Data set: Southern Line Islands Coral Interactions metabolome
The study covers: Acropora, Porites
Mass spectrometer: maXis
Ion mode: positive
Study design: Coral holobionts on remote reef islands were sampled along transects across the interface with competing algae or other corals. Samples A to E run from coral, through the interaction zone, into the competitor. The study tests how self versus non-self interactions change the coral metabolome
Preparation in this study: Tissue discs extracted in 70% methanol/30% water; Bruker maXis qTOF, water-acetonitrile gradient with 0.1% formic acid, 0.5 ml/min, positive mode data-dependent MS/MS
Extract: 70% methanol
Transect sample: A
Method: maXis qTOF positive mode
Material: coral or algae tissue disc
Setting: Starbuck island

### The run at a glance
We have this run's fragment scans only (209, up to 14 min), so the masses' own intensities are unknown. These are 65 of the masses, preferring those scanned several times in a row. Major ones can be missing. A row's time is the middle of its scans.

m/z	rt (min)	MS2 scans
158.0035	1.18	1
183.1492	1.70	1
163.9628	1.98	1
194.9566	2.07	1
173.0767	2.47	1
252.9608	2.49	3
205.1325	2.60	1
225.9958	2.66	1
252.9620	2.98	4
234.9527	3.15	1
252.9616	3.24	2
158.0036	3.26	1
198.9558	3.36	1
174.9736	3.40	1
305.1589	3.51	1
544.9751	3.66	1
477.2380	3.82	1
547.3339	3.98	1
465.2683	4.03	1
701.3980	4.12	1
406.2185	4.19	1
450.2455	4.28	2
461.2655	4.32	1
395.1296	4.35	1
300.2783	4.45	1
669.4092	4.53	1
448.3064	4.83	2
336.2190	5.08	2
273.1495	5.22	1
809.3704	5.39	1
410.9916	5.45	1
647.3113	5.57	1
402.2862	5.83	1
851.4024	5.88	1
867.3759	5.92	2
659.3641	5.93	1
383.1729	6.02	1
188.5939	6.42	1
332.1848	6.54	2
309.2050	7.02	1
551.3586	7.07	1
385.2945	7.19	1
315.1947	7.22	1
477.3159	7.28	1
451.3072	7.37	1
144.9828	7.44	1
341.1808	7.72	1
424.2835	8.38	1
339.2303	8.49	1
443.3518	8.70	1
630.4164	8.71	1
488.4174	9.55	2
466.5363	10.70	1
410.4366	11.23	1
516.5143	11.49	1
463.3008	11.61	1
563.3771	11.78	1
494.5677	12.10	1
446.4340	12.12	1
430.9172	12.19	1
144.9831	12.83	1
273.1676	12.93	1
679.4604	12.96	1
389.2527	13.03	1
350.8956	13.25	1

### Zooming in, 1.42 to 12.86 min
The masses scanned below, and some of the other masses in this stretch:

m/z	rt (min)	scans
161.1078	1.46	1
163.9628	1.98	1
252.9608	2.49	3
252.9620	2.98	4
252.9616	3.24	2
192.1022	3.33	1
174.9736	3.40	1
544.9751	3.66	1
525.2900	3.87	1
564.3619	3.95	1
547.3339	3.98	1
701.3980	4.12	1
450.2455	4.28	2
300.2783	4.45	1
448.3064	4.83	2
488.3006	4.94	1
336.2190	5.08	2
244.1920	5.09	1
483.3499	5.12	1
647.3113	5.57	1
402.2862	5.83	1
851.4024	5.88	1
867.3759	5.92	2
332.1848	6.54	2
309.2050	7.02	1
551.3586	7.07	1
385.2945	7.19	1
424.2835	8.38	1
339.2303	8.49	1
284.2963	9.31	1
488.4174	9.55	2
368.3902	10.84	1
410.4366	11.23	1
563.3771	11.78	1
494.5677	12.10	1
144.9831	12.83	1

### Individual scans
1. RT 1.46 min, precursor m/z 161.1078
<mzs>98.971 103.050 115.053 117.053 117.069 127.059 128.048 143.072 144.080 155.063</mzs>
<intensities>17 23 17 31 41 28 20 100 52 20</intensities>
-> Likely formula C10H12N2 ([M+H]+, ion C10H13N2+). Likely class: Indoles and derivatives.
Assigned peaks: 115.053 = C9H7+; 117.069 = C9H9+; 144.080 = C10H10N+
Candidates for C10H12N2 [M+H]+, with the chance of each: 22% Tryptamine, NCCc1c[nH]c2ccccc12; 7% Anatabine, C1=CCC(c2cccnc2)NC1; 4% (5-methyl-1H-indol-3-yl)methanamine, Cc1ccc2[nH]cc(CN)c2c1; 67% other

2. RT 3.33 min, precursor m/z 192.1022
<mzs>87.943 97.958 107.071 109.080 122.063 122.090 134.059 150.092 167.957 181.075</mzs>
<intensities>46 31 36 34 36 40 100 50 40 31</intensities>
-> Ion formula probably C11H14NO2+. Much of the strong signal is not assigned to this ion.

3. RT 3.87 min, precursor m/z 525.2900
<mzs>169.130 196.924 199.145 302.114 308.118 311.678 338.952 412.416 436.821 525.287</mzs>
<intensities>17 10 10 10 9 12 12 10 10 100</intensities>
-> Ion formula probably C22H46NaO12+. Another ion of the same compound would help confirm this.

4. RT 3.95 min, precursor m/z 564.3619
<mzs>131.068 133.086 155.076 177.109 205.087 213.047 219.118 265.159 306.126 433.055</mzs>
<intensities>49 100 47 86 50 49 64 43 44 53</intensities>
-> Ion formula probably C24H54NO13+. Much of the strong signal is not assigned to this ion.

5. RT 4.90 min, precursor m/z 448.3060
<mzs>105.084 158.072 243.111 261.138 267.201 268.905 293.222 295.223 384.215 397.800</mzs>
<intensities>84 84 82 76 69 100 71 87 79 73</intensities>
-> Ion formula probably C26H42NO5+. Much of the strong signal is not assigned to this ion.

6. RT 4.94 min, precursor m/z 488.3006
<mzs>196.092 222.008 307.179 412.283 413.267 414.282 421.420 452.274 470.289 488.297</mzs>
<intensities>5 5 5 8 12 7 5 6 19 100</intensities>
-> Ion formula probably C26H43NNaO6+. This scan alone may not settle the call.

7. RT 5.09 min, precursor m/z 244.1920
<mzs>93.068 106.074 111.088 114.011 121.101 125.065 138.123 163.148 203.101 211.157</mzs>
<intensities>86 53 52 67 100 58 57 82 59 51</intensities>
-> Ion formula probably C13H26NO3+. Much of the strong signal is not assigned to this ion.

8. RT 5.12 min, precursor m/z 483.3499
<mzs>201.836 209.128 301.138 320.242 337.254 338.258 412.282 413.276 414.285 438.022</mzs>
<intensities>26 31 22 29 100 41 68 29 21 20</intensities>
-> Likely glycocholic acid, CC(CCC(=O)NCC(=O)O)C1CCC2C3C(O)CC4CC(O)CCC4(C)C3CC(O)C12C or a close isomer (C26H43NO6, [M+NH4]+). This scan alone may not settle the call.
Assigned peaks: 209.128 = C11H17N2O2+; 301.138 = C13H21N2O6+; 320.242 = C16H34NO5+; 337.254 = C24H33O+
Candidates for C26H43NO6 [M+NH4]+, with the chance of each: 17% glycocholic acid, CC(CCC(=O)NCC(=O)O)C1CCC2C3C(O)CC4CC(O)CCC4(C)C3CC(O)C12C; 7% CC(CCC(=O)NCC(=O)O)C1CCC2C3CC(O)C4CC(O)CCC4(C)C3CC(O)C12C; 4% CC(CCC(=O)NCC(=O)O)C1CCC2C3CC(O)C4C(O)CCCC4(C)C3CC(O)C12C; 4% CC(CCC(=O)NCOC=O)C1CCC2C3C(O)CC4CC(O)CCC4(C)C3CC(O)C12C; 68% other

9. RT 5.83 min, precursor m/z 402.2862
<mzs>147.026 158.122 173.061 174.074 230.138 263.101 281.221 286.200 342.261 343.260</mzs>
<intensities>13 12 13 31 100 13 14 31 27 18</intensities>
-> Ion formula probably C21H40NO6+. This scan alone may not settle the call.
Assigned peaks: 173.061 = C11H9O2+; 174.074 = C7H12NO4+; 230.138 = C11H20NO4+; 286.200 = C15H28NO4+; 342.261 = C19H36NO4+

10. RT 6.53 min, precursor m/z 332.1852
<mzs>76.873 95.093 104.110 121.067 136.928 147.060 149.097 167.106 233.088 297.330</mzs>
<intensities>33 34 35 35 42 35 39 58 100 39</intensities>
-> Ion formula probably C19H26NO4+. Much of the strong signal is not assigned to this ion.

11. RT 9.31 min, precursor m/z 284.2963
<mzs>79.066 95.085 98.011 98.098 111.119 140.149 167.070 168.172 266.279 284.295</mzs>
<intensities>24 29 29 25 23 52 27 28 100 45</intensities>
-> Ion formula probably C18H38NO+. This scan alone may not settle the call. Much of the strong signal is not assigned to this ion.

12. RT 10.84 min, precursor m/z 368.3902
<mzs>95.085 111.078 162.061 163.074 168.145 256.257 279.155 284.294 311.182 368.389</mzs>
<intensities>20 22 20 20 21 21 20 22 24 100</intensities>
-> Ion formula probably C24H50NO+. This scan alone may not settle the call. Much of the strong signal is not assigned to this ion.

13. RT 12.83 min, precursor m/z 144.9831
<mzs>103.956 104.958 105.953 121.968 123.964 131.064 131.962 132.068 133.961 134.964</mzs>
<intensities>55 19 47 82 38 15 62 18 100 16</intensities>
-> Reads as inorganic or metal-containing ion.

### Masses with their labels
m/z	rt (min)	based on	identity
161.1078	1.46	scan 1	probably C10H12N2 [M+H]+
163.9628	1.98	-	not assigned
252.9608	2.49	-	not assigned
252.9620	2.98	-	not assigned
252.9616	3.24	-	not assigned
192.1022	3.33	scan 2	tentatively C11H14NO2+ (the spectrum may be mixed)
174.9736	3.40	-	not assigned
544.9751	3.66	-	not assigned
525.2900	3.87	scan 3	tentatively C22H46NaO12+
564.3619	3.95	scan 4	tentatively C24H54NO13+ (the spectrum may be mixed)
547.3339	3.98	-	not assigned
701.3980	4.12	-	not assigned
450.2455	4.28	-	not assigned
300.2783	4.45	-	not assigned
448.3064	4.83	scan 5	tentatively C26H42NO5+ (the spectrum may be mixed)
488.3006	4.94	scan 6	tentatively C26H43NNaO6+
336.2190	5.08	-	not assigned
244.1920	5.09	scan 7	tentatively C13H26NO3+ (the spectrum may be mixed)
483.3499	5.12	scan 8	likely glycocholic acid or an isomer, C26H43NO6 [M+NH4]+
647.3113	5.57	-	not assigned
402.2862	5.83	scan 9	tentatively C21H40NO6+
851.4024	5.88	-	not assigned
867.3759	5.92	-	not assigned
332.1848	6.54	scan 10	tentatively C19H26NO4+ (the spectrum may be mixed)
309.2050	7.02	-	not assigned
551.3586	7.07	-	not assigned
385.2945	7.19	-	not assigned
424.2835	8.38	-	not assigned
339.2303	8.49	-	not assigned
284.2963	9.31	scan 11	tentatively C18H38NO+ (the spectrum may be mixed)
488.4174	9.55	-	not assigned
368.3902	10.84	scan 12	tentatively C24H50NO+ (the spectrum may be mixed)
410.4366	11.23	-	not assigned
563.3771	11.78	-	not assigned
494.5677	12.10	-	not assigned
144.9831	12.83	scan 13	probably an inorganic or metal-containing ion